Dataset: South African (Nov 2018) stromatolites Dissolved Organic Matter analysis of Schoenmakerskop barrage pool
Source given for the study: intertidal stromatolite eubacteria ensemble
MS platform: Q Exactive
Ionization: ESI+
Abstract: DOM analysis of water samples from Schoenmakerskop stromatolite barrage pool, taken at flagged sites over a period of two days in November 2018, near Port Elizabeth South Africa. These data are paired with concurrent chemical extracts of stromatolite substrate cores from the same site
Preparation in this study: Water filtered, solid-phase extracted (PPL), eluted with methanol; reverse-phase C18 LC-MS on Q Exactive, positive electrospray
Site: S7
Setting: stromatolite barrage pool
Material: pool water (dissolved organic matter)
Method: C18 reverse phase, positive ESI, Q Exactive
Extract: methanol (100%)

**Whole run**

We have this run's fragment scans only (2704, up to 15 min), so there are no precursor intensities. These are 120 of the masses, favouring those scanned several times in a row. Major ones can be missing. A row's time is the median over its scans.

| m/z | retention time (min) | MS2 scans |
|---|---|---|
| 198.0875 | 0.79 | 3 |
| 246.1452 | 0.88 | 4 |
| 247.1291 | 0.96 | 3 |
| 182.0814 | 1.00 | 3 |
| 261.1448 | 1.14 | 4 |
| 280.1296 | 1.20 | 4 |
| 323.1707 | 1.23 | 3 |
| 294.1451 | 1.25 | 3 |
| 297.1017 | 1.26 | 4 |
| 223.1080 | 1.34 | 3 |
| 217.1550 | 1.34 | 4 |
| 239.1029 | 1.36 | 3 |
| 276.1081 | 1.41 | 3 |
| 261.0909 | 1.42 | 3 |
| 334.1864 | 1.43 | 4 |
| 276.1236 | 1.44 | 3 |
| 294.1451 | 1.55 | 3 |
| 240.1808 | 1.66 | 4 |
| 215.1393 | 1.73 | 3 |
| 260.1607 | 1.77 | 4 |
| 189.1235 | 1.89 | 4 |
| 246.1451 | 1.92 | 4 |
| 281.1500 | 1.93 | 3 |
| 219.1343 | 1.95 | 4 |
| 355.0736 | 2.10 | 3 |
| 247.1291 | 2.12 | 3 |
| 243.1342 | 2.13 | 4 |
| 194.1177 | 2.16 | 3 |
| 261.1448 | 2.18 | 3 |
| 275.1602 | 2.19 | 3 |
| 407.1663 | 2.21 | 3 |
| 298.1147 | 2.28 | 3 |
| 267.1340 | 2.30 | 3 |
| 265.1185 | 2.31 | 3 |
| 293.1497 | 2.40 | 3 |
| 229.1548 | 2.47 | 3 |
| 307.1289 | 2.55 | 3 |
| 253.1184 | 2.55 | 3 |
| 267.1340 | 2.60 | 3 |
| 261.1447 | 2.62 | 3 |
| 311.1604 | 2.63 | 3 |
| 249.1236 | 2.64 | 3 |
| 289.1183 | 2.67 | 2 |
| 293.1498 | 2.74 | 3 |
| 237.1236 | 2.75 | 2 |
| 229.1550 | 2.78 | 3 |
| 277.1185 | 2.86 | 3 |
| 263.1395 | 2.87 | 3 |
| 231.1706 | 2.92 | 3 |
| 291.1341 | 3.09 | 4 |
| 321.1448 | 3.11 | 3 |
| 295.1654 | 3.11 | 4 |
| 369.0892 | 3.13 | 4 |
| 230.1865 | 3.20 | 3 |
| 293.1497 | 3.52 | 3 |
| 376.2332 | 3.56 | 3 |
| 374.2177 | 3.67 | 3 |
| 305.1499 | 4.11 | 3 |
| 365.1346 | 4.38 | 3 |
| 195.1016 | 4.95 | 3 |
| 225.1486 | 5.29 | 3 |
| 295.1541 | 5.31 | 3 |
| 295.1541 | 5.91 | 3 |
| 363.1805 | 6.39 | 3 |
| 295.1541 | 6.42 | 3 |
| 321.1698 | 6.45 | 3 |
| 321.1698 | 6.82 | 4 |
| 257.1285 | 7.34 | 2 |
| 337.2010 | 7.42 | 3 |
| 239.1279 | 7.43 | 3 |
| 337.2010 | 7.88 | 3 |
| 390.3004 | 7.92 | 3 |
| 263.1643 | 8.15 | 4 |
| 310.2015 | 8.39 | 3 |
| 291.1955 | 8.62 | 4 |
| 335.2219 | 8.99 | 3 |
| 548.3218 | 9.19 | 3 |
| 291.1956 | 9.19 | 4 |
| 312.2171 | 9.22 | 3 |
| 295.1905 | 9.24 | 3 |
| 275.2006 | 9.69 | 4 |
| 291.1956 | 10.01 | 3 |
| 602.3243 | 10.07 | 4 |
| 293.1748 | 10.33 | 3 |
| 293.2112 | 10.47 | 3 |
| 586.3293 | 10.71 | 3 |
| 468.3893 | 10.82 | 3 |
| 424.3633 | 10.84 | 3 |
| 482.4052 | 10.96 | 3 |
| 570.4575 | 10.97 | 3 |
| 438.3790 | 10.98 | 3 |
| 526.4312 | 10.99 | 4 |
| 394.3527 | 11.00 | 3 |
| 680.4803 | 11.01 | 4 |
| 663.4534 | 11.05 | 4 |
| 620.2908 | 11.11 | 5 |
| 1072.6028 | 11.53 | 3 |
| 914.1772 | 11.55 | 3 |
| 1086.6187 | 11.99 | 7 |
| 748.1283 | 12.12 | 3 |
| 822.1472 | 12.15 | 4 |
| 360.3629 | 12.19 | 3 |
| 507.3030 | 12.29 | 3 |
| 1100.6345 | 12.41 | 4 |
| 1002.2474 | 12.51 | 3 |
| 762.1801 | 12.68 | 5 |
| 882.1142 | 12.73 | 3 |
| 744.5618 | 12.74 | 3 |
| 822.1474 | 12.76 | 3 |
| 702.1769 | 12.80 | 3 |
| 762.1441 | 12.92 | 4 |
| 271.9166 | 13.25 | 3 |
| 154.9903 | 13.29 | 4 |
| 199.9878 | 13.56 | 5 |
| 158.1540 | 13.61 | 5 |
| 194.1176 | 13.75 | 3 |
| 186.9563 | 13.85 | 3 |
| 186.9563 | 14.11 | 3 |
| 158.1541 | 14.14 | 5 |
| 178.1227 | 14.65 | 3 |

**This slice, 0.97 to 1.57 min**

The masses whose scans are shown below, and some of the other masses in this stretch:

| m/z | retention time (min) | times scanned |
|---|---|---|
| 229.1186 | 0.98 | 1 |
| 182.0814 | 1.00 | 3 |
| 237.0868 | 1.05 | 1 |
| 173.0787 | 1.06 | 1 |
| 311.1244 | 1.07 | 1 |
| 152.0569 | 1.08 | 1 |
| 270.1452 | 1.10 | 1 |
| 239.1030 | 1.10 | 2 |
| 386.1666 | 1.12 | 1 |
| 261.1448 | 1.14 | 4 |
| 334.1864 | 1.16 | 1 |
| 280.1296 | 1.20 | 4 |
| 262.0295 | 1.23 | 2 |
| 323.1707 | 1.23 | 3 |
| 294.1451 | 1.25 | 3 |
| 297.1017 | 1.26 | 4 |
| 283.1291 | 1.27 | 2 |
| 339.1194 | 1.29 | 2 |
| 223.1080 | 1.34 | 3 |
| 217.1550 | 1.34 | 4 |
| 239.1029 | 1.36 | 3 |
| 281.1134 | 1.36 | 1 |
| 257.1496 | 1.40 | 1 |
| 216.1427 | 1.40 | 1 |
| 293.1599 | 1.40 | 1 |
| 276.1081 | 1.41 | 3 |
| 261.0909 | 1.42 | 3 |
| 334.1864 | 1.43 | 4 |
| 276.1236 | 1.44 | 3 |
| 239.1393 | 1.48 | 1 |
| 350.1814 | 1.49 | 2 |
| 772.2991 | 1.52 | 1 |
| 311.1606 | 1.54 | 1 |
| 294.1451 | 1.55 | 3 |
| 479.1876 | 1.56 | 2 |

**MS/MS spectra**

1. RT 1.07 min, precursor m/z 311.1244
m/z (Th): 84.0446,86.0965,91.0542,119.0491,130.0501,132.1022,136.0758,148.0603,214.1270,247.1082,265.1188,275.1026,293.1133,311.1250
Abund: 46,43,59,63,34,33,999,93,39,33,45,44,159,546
Likely tyrosylglutamic acid, NC(Cc1ccc(O)cc1)C(=O)NC(CCC(=O)O)C(=O)O or a close isomer (C14H18N2O6, [M+H]+). Likely class: Carboxylic acids and derivatives.
Annotated peaks:
  311.1250 = precursor
  293.1133 = C14H17N2O5+ (loss of H2O)
  275.1026 = C14H15N2O4+ (loss of 2 H2O)
  265.1188 = C13H17N2O4+ (loss of CH2O2)
  148.0603 = C5H10NO4+ (loss of C9H9NO2)
  136.0758 = C8H10NO+ (loss of C6H9NO5)
  119.0491 = C8H7O+ (loss of C6H12N2O5)
  91.0542 = C7H7+
  86.0965 = C5H12N+
  84.0446 = C4H6NO+

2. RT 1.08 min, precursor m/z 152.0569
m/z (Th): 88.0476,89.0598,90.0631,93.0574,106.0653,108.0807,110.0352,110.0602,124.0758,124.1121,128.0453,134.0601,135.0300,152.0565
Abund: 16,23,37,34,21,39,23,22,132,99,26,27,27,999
Tentative composition C5H6N5O+.

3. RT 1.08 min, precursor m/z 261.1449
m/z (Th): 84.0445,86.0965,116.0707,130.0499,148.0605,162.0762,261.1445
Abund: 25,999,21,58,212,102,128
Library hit: Leu-Glu; C11H20N2O5; [M+H]+; CC(C)CC(N)C(=O)NC(CCC(=O)O)C(=O)O. Could also be Isoleucylglutamate (CCC(C)C(N)C(=O)NC(CCC(=O)O)C(=O)O).
Annotated peaks:
  261.1445 = precursor
  162.0762 = C6H12NO4+ (loss of C5H9NO)
  148.0605 = C5H10NO4+ (loss of C6H11NO)
  130.0499 = C5H8NO3+ (loss of C6H13NO2)
  116.0707 = C5H10NO2+ (loss of C6H11NO3)
  86.0965 = C5H12N+ (loss of C6H9NO5)
  84.0445 = C4H6NO+ (loss of C7H15NO4)

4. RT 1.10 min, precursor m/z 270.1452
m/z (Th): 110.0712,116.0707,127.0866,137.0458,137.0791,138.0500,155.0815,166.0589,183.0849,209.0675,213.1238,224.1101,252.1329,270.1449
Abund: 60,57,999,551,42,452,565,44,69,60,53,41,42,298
C12H20N3O4+; most likely C12H19N3O4 as [M+H]+. No structure assigned.
Annotated peaks:
  270.1449 = precursor
  213.1238 = C10H17N2O3+ (loss of C2H3NO)
  155.0815 = C7H11N2O2+ (loss of C5H9NO2)
  127.0866 = C6H11N2O+ (loss of C6H9NO3)
  116.0707 = C5H10NO2+ (loss of C7H10N2O2)
  110.0712 = C5H8N3+ (loss of C7H12O4)
Candidates for C12H19N3O4 [M+H]+, with the chance of each:
  Gly-Pro-Pro, NCC(=O)N1CCCC1C(=O)N1CCCC1C(=O)O 0.50
  something else 0.50

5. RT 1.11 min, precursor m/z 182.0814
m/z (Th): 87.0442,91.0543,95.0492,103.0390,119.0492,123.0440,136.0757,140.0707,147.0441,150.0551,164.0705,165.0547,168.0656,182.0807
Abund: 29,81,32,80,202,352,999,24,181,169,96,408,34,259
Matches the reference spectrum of Tyrosine. Formula C9H11NO3, ion [M+H]+, structure NC(Cc1ccc(O)cc1)C(=O)O. Belongs to Carboxylic acids and derivatives.
Annotated peaks:
  182.0807 = precursor
  165.0547 = C9H9O3+ (loss of NH3)
  147.0441 = C9H7O2+ (loss of H2O + NH3)
  136.0757 = C8H10NO+ (loss of CH2O2)
  123.0440 = C7H7O2+ (loss of C2H5NO)
  119.0492 = C8H7O+ (loss of CH5NO2)
  95.0492 = C6H7O+ (loss of C3H5NO2)
  91.0543 = C7H7+ (loss of C2H5NO3)

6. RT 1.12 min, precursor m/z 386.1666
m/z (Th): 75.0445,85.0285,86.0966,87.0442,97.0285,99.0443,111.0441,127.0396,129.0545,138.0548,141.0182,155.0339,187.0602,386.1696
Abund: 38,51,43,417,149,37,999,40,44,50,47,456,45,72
C14H28NO11+; most likely C14H24O11 as [M+NH4]+. No structure assigned. Likely class: Organooxygen compounds.
Annotated peaks:
  386.1696 = precursor
  187.0602 = C8H11O5+
  155.0339 = C7H7O4+
  141.0182 = C6H5O4+
  129.0545 = C6H9O3+
  111.0441 = C6H7O2+
  97.0285 = C5H5O2+
  87.0442 = C4H7O2+
  85.0285 = C4H5O2+

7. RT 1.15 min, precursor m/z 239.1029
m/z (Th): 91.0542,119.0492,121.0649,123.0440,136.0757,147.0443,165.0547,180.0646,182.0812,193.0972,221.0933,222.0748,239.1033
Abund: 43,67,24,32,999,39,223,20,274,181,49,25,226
C11H14N2O4, seen as [M+H]+. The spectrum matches Gly-Tyr, C(c1ccc(O)cc1)C(N=C(O)CN)C(=O)O (MSI level 2). Class: Organic acids and derivatives > Carboxylic acids and derivatives.
Annotated peaks:
  239.1033 = precursor
  193.0972 = C10H13N2O2+ (loss of CH2O2)
  182.0812 = C9H12NO3+ (loss of C2H3NO)
  165.0547 = C9H9O3+ (loss of C2H6N2O)
  147.0443 = C9H7O2+ (loss of C2H8N2O2)
  136.0757 = C8H10NO+ tyrosine immonium
  123.0440 = C7H7O2+ (loss of C4H8N2O2)
  119.0492 = C8H7O+ (loss of C3H8N2O3)
  91.0542 = C7H7+ benzyl/tropylium

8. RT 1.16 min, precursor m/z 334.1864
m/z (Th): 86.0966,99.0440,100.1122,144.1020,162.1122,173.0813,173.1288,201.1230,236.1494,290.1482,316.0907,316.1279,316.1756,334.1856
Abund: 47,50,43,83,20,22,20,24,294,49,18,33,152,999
Tentative composition C15H28NO7+. Another ion of the same compound would help confirm this.
Annotated peaks:
  334.1856 = precursor
  316.1756 = C15H26NO6+ (loss of H2O)
  236.1494 = C10H22NO5+ (loss of C5H6O2)
  173.0813 = C8H13O4+ (loss of C7H15NO3)
  162.1122 = C7H16NO3+ (loss of C8H12O4)
  144.1020 = C7H14NO2+ (loss of C8H14O5)
  100.1122 = C6H14N+
  99.0440 = C5H7O2+
  86.0966 = C5H12N+

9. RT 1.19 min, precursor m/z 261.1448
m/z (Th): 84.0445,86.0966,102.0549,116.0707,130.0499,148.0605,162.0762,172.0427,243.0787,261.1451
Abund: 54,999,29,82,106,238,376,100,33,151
Level 3: C11H20N2O5 | [M+H]+ | Leu-Glu or isomer | CC(C)CC(N)C(=O)NC(CCC(=O)O)C(=O)O. Belongs to Organic acids and derivatives / Carboxylic acids and derivatives.
Annotated peaks:
  261.1451 = precursor
  162.0762 = C6H12NO4+ (loss of C5H9NO)
  148.0605 = C5H10NO4+ (loss of C6H11NO)
  130.0499 = C5H8NO3+ (loss of C6H13NO2)
  116.0707 = C5H10NO2+ (loss of C6H11NO3)
  102.0549 = C4H8NO2+ (loss of C7H13NO3)
  86.0966 = C5H12N+ (loss of C6H9NO5)
  84.0445 = C4H6NO+ (loss of C7H15NO4)

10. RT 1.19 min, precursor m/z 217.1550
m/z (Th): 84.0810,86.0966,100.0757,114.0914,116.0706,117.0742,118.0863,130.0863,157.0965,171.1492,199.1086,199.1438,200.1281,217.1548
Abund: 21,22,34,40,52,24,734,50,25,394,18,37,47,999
C10H21N2O3+; most likely C10H20N2O3 as [M+H]+. No structure assigned. Likely class: Carboxylic acids and derivatives.
Annotated peaks:
  217.1548 = precursor
  200.1281 = C10H18NO3+ (loss of NH3)
  199.1438 = C10H19N2O2+ (loss of H2O)
  171.1492 = C9H19N2O+ (loss of CH2O2)
  130.0863 = C6H12NO2+ (loss of C4H9NO)
  118.0863 = C5H12NO2+ (loss of C5H9NO)
  116.0706 = C5H10NO2+ (loss of C5H11NO)
  114.0914 = C6H12NO+ (loss of C4H9NO2)
  100.0757 = C5H10NO+ (loss of C5H11NO2)

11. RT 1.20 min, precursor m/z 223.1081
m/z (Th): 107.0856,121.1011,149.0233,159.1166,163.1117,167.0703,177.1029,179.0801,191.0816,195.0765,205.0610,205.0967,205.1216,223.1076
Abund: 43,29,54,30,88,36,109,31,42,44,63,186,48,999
Composition C11H15N2O3+; not identified further.
Annotated peaks:
  223.1076 = precursor
  205.0967 = C11H13N2O2+ (loss of H2O)
  195.0765 = C9H11N2O3+ (loss of C2H4)
  191.0816 = C10H11N2O2+ (loss of CH4O)
  177.1029 = C10H13N2O+ (loss of CH2O2)
  167.0703 = C9H11O3+ (loss of C2H4N2)
  149.0233 = C8H5O3+ (loss of C3H10N2)
  107.0856 = C8H11+ (loss of C3H4N2O3)

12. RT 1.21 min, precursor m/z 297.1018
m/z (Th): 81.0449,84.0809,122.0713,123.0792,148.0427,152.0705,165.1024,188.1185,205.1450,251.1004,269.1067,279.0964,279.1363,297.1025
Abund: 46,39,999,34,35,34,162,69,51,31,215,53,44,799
Composition C12H17N4O3S+; not identified further. Likely class: Diazines.
Annotated peaks:
  297.1025 = precursor
  269.1067 = C11H17N4O2S+ (loss of CO)
  205.1450 = C11H17N4+ (loss of CO3S)
  188.1185 = C11H14N3+ (loss of CH3NO3S)
  165.1024 = C9H13N2O+ (loss of C3H4N2O2S)
  122.0713 = C6H8N3+ (loss of C6H9NO3S)
  81.0449 = C4H5N2+

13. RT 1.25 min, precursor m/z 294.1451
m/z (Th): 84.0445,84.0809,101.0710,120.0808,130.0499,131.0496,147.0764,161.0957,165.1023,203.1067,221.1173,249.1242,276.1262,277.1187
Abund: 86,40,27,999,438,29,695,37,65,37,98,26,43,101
C14H19N3O4, [M+H]+: Phe-Gln or an isomer (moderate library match). C(CC(N)=O)C(NC(=O)C(N)Cc1ccccc1)C(=O)O.
Annotated peaks:
  277.1187 = C14H17N2O4+ (loss of NH3)
  249.1242 = C13H17N2O3+ (loss of CH3NO)
  165.1023 = C9H13N2O+ (loss of C5H7NO3)
  147.0764 = C5H11N2O3+ (loss of C9H9NO)
  131.0496 = C9H7O+ (loss of C5H13N3O3)
  130.0499 = C5H8NO3+ (loss of C9H12N2O)
  120.0808 = C8H10N+ (loss of C6H10N2O4)
  101.0710 = C4H9N2O+ (loss of C10H11NO3)
  84.0809 = C5H10N+
  84.0445 = C4H6NO+

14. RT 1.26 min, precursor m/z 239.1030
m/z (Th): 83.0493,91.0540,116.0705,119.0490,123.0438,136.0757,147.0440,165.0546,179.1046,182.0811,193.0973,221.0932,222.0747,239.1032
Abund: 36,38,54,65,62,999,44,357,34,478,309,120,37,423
Level 3: C11H14N2O4 | [M+H]+ | Gly-Tyr or isomer | NCC(O)=NC(Cc1ccc(O)cc1)C(=O)O.
Annotated peaks:
  239.1032 = precursor
  193.0973 = C10H13N2O2+ (loss of CH2O2)
  182.0811 = C9H12NO3+ (loss of C2H3NO)
  165.0546 = C9H9O3+ (loss of C2H6N2O)
  147.0440 = C9H7O2+ (loss of C2H8N2O2)
  136.0757 = C8H10NO+ (loss of C3H5NO3)
  123.0438 = C7H7O2+ (loss of C4H8N2O2)
  119.0490 = C8H7O+ (loss of C3H8N2O3)
  91.0540 = C7H7+ (loss of C4H8N2O4)

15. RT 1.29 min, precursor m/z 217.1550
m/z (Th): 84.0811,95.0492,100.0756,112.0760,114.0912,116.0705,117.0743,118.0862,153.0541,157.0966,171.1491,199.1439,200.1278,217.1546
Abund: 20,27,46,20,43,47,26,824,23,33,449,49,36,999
C10H21N2O3+; most likely C10H20N2O3 as [M+H]+. No structure assigned. Likely class: Carboxylic acids and derivatives.
Annotated peaks:
  217.1546 = precursor
  200.1278 = C10H18NO3+ (loss of NH3)
  199.1439 = C10H19N2O2+ (loss of H2O)
  171.1491 = C9H19N2O+ (loss of CH2O2)
  157.0966 = C7H13N2O2+ (loss of C3H8O)
  118.0862 = C5H12NO2+ (loss of C5H9NO)
  116.0705 = C5H10NO2+ (loss of C5H11NO)
  114.0912 = C6H12NO+ (loss of C4H9NO2)
  100.0756 = C5H10NO+ (loss of C5H11NO2)

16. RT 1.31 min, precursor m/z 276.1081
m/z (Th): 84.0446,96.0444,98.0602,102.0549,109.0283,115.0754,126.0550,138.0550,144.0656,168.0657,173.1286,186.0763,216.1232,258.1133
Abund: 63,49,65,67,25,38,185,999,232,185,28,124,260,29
Composition C11H18NO7+; not identified further. Likely class: Organooxygen compounds.
Annotated peaks:
  186.0763 = C8H12NO4+ (loss of C3H6O3)
  168.0657 = C8H10NO3+ (loss of C3H8O4)
  144.0656 = C6H10NO3+ (loss of C5H8O4)
  138.0550 = C7H8NO2+ (loss of C4H10O5)
  126.0550 = C6H8NO2+ (loss of C5H10O5)
  102.0549 = C4H8NO2+ (loss of C7H10O5)
  98.0602 = C5H8NO+ (loss of C6H10O6)
  96.0444 = C5H6NO+ (loss of C6H12O6)
  84.0446 = C4H6NO+ (loss of C7H12O6)

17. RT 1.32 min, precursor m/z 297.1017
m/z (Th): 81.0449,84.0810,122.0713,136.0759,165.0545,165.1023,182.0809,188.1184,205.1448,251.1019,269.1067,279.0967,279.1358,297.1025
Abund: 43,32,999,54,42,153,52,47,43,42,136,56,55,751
Composition C12H17N4O3S+; not identified further. Likely class: Diazines.
Annotated peaks:
  297.1025 = precursor
  269.1067 = C11H17N4O2S+ (loss of CO)
  205.1448 = C11H17N4+ (loss of CO3S)
  188.1184 = C11H14N3+ (loss of CH3NO3S)
  182.0809 = C9H12NO3+ (loss of C3H5N3S)
  165.1023 = C9H13N2O+ (loss of C3H4N2O2S)
  165.0545 = C9H9O3+ (loss of C3H8N4S)
  136.0759 = C8H10NO+ (loss of C4H7N3O2S)
  122.0713 = C6H8N3+ (loss of C6H9NO3S)
  81.0449 = C4H5N2+

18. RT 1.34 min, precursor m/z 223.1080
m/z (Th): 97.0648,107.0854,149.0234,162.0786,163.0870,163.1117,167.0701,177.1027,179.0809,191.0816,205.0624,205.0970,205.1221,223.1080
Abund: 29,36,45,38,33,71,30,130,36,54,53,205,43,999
Composition C11H15N2O3+; not identified further.
Annotated peaks:
  223.1080 = precursor
  205.0970 = C11H13N2O2+ (loss of H2O)
  191.0816 = C10H11N2O2+ (loss of CH4O)
  179.0809 = C9H11N2O2+ (loss of C2H4O)
  177.1027 = C10H13N2O+ (loss of CH2O2)
  167.0701 = C9H11O3+ (loss of C2H4N2)
  163.0870 = C9H11N2O+ (loss of C2H4O2)
  162.0786 = C9H10N2O+•
  149.0234 = C8H5O3+ (loss of C3H10N2)
  107.0854 = C8H11+ (loss of C3H4N2O3)
  97.0648 = C6H9O+ (loss of C5H6N2O2)

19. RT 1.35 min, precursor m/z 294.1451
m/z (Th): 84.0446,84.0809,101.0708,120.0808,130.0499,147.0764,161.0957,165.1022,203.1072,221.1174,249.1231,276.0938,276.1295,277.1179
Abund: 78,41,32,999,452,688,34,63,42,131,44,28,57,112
Level 3: C14H19N3O4 | [M+H]+ | Phe-Gln or isomer | C(N)(=O)CCC(NC(=O)C(N)Cc1ccccc1)C(=O)O. Compound class: Organic acids and derivatives > Carboxylic acids and derivatives.
Annotated peaks:
  277.1179 = C14H17N2O4+ (loss of NH3)
  249.1231 = C13H17N2O3+ (loss of CH3NO)
  165.1022 = C9H13N2O+ (loss of C5H7NO3)
  147.0764 = C5H11N2O3+ (loss of C9H9NO)
  130.0499 = C5H8NO3+ (loss of C9H12N2O)
  120.0808 = C8H10N+ (loss of C6H10N2O4)
  101.0708 = C4H9N2O+ (loss of C10H11NO3)
  84.0809 = C5H10N+
  84.0446 = C4H6NO+

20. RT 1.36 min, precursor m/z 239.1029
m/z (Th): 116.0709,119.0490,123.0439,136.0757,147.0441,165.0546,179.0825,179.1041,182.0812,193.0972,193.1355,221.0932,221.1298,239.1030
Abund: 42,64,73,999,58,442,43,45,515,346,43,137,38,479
C11H14N2O4, [M+H]+: Gly-Tyr or an isomer (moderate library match). NCC(O)=NC(Cc1ccc(O)cc1)C(=O)O.
Annotated peaks:
  239.1030 = precursor
  193.0972 = C10H13N2O2+ (loss of CH2O2)
  182.0812 = C9H12NO3+ (loss of C2H3NO)
  165.0546 = C9H9O3+ (loss of C2H6N2O)
  147.0441 = C9H7O2+ (loss of C2H8N2O2)
  136.0757 = C8H10NO+ (loss of C3H5NO3)
  123.0439 = C7H7O2+ (loss of C4H8N2O2)
  119.0490 = C8H7O+ (loss of C3H8N2O3)

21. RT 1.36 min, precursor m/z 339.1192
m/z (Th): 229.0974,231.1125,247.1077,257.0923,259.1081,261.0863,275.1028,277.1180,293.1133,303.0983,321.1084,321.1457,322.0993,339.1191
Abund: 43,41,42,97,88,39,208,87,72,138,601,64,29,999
C15H19N2O7+; most likely C15H18N2O7 as [M+H]+. No structure assigned.
Annotated peaks:
  339.1191 = precursor
  321.1084 = C15H17N2O6+ (loss of H2O)
  303.0983 = C15H15N2O5+ (loss of 2 H2O)
  293.1133 = C14H17N2O5+ (loss of CH2O2)
  277.1180 = C14H17N2O4+ (loss of CH2O3)
  275.1028 = C14H15N2O4+ (loss of CH2O2 + H2O)
  261.0863 = C13H13N2O4+ (loss of C2H6O3)
  259.1081 = C14H15N2O3+ (loss of CH4O4)
  257.0923 = C14H13N2O3+
  247.1077 = C13H15N2O3+ (loss of C2H4O4)
  231.1125 = C13H15N2O2+ (loss of C2H4O5)
  229.0974 = C13H13N2O2+ (loss of C2H6O5)

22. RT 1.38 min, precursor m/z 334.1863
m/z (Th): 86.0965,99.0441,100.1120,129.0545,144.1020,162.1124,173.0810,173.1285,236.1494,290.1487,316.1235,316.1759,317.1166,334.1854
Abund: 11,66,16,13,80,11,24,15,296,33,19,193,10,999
Tentative composition C15H28NO7+. Another ion of the same compound would help confirm this.
Annotated peaks:
  334.1854 = precursor
  316.1759 = C15H26NO6+ (loss of H2O)
  236.1494 = C10H22NO5+ (loss of C5H6O2)
  173.0810 = C8H13O4+ (loss of C7H15NO3)
  144.1020 = C7H14NO2+ (loss of C8H14O5)
  129.0545 = C6H9O3+
  100.1120 = C6H14N+
  99.0441 = C5H7O2+

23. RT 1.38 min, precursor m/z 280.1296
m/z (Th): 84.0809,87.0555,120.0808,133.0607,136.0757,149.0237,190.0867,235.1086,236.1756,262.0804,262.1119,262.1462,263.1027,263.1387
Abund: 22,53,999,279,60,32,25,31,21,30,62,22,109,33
Level 3: related to the [M+H]+ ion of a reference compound, NC(CC(=O)NC(=O)Cc1ccccc1)C(=O)O, with +CH3N (+29.0265 Da). That gives C13H17N3O4 ([M+H]+). Treat the relationship as a lead only.
Annotated peaks:
  263.1027 = C13H15N2O4+ (loss of NH3)
  235.1086 = C12H15N2O3+ (loss of CH3NO)
  136.0757 = C8H10NO+ (loss of C5H8N2O3)
  133.0607 = C4H9N2O3+ (loss of C9H9NO)
  120.0808 = C8H10N+ (loss of C5H8N2O4)
  87.0555 = C3H7N2O+ (loss of C10H11NO3)

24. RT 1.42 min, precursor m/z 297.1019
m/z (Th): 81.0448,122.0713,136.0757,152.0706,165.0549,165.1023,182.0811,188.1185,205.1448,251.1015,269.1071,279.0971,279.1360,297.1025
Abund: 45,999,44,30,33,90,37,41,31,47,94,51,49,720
Composition C12H17N4O3S+; not identified further. Likely class: Diazines.
Annotated peaks:
  297.1025 = precursor
  269.1071 = C11H17N4O2S+ (loss of CO)
  188.1185 = C11H14N3+ (loss of CH3NO3S)
  165.1023 = C9H13N2O+ (loss of C3H4N2O2S)
  136.0757 = C8H10NO+ (loss of C4H7N3O2S)
  122.0713 = C6H8N3+ (loss of C6H9NO3S)
  81.0448 = C4H5N2+

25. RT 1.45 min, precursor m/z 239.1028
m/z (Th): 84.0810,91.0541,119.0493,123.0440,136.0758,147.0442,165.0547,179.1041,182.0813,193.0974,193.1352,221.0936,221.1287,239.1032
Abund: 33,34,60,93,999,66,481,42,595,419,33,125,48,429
Level 3: C11H14N2O4 | [M+H]+ | Gly-Tyr or isomer | C(O)(CN)=NC(Cc1ccc(O)cc1)C(=O)O.
Annotated peaks:
  239.1032 = precursor
  193.0974 = C10H13N2O2+ (loss of CH2O2)
  182.0813 = C9H12NO3+ (loss of C2H3NO)
  165.0547 = C9H9O3+ (loss of C2H6N2O)
  147.0442 = C9H7O2+ (loss of C2H8N2O2)
  136.0758 = C8H10NO+ (loss of C3H5NO3)
  123.0440 = C7H7O2+ (loss of C4H8N2O2)
  119.0493 = C8H7O+ (loss of C3H8N2O3)
  91.0541 = C7H7+ (loss of C4H8N2O4)

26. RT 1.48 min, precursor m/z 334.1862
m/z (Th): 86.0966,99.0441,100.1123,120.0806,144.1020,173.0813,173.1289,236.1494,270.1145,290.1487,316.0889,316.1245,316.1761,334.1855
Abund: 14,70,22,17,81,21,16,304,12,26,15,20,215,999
Level 4: C15H27NO7 | [M+H]+.
Annotated peaks:
  334.1855 = precursor
  316.1761 = C15H26NO6+ (loss of H2O)
  236.1494 = C10H22NO5+ (loss of C5H6O2)
  173.0813 = C8H13O4+ (loss of C7H15NO3)
  144.1020 = C7H14NO2+ (loss of C8H14O5)
  120.0806 = C8H10N+
  100.1123 = C6H14N+
  99.0441 = C5H7O2+
  86.0966 = C5H12N+

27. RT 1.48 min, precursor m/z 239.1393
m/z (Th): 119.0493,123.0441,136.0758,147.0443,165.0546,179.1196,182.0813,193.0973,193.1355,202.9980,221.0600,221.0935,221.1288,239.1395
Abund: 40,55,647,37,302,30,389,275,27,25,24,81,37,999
C12H19N2O3+; most likely C12H18N2O3 as [M+H]+. No structure assigned.
Annotated peaks:
  239.1395 = precursor
  221.1288 = C12H17N2O2+ (loss of H2O)
  193.0973 = C10H13N2O2+ (loss of C2H6O)
  182.0813 = C9H12NO3+ (loss of C3H7N)
  165.0546 = C9H9O3+ (loss of C3H10N2)
  147.0443 = C9H7O2+
  136.0758 = C8H10NO+ (loss of C4H9NO2)
  123.0441 = C7H7O2+ (loss of C5H12N2O)
  119.0493 = C8H7O+ (loss of C4H12N2O2)

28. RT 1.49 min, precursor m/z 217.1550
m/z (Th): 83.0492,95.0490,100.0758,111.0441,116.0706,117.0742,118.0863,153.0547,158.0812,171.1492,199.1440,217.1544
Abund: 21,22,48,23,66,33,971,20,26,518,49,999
C10H21N2O3+; most likely C10H20N2O3 as [M+H]+. No structure assigned. Likely class: Carboxylic acids and derivatives.
Annotated peaks:
  217.1544 = precursor
  199.1440 = C10H19N2O2+ (loss of H2O)
  171.1492 = C9H19N2O+ (loss of CH2O2)
  118.0863 = C5H12NO2+ (loss of C5H9NO)
  116.0706 = C5H10NO2+ (loss of C5H11NO)
  100.0758 = C5H10NO+ (loss of C5H11NO2)

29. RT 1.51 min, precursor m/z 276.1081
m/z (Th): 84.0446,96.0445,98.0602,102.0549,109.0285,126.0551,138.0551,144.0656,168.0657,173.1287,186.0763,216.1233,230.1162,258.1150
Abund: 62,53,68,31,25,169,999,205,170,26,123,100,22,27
Composition C11H18NO7+; not identified further. Likely class: Organooxygen compounds.
Annotated peaks:
  186.0763 = C8H12NO4+ (loss of C3H6O3)
  168.0657 = C8H10NO3+ (loss of C3H8O4)
  144.0656 = C6H10NO3+ (loss of C5H8O4)
  138.0551 = C7H8NO2+ (loss of C4H10O5)
  126.0551 = C6H8NO2+ (loss of C5H10O5)
  98.0602 = C5H8NO+ (loss of C6H10O6)
  96.0445 = C5H6NO+ (loss of C6H12O6)
  84.0446 = C4H6NO+ (loss of C7H12O6)

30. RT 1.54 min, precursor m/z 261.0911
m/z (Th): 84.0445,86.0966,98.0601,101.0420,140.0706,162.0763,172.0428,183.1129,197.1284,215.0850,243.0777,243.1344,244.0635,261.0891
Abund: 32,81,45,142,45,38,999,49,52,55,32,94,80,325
C10H17N2O4S+; most likely C10H16N2O4S as [M+H]+. No structure assigned. Likely class: Carboxylic acids and derivatives.
Annotated peaks:
  261.0891 = precursor
  244.0635 = C10H14NO4S+ (loss of NH3)
  215.0850 = C9H15N2O2S+ (loss of CH2O2)
  197.1284 = C10H17N2O2+ (loss of O2S)
  183.1129 = C9H15N2O2+ (loss of CH2O2S)
  172.0428 = C7H10NO2S+ (loss of C3H7NO2)
  140.0706 = C7H10NO2+ (loss of C3H7NO2S)
  101.0420 = C5H9S+ (loss of C5H8N2O4)
  98.0601 = C5H8NO+ (loss of C5H9NO3S)
  86.0966 = C5H12N+ (loss of C5H5NO4S)

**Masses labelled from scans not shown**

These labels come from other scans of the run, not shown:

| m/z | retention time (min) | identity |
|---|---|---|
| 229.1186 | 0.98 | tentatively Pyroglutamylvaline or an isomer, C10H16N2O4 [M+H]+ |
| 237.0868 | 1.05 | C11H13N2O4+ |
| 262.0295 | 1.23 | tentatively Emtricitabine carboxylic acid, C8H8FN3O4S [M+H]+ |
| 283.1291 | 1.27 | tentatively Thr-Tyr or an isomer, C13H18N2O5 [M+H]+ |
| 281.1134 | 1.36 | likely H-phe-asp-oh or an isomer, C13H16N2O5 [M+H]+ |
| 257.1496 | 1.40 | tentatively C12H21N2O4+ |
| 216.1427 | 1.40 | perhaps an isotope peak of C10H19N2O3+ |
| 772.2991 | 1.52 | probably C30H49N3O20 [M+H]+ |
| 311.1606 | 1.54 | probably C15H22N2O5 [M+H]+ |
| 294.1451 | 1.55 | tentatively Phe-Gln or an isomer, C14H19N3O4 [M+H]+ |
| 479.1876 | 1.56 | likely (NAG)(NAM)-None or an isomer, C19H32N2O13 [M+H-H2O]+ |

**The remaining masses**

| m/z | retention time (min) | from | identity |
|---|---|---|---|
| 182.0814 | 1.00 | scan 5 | putatively Tyrosine, C9H11NO3 [M+H]+ |
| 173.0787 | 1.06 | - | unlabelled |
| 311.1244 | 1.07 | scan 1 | likely tyrosylglutamic acid or an isomer, C14H18N2O6 [M+H]+ |
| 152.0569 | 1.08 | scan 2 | tentatively C5H6N5O+ |
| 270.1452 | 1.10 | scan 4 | probably C12H19N3O4 [M+H]+ |
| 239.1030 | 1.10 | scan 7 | putatively Gly-Tyr, C11H14N2O4 [M+H]+ |
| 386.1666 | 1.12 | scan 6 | probably C14H24O11 [M+NH4]+ |
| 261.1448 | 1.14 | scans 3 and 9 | putatively Leu-Glu or an isomer, C11H20N2O5 [M+H]+ |
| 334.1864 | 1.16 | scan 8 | tentatively C15H28NO7+ |
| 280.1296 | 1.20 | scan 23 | probably C13H17N3O4 [M+H]+ |
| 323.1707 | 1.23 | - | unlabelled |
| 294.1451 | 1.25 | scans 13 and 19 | tentatively Phe-Gln or an isomer, C14H19N3O4 [M+H]+ |
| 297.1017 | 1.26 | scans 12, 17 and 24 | C12H17N4O3S+ |
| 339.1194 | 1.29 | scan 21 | probably C15H18N2O7 [M+H]+ |
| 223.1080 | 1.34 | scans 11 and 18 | C11H15N2O3+ |
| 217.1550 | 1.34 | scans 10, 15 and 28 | probably C10H20N2O3 [M+H]+ |
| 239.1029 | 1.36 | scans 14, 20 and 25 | tentatively Gly-Tyr or an isomer, C11H14N2O4 [M+H]+ |
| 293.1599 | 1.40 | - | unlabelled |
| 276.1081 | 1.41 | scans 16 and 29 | C11H18NO7+ |
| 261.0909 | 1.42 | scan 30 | probably C10H16N2O4S [M+H]+ |
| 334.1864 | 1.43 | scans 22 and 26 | probably C15H27NO7 [M+H]+ |
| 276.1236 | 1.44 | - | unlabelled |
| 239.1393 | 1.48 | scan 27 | probably C12H18N2O3 [M+H]+ |
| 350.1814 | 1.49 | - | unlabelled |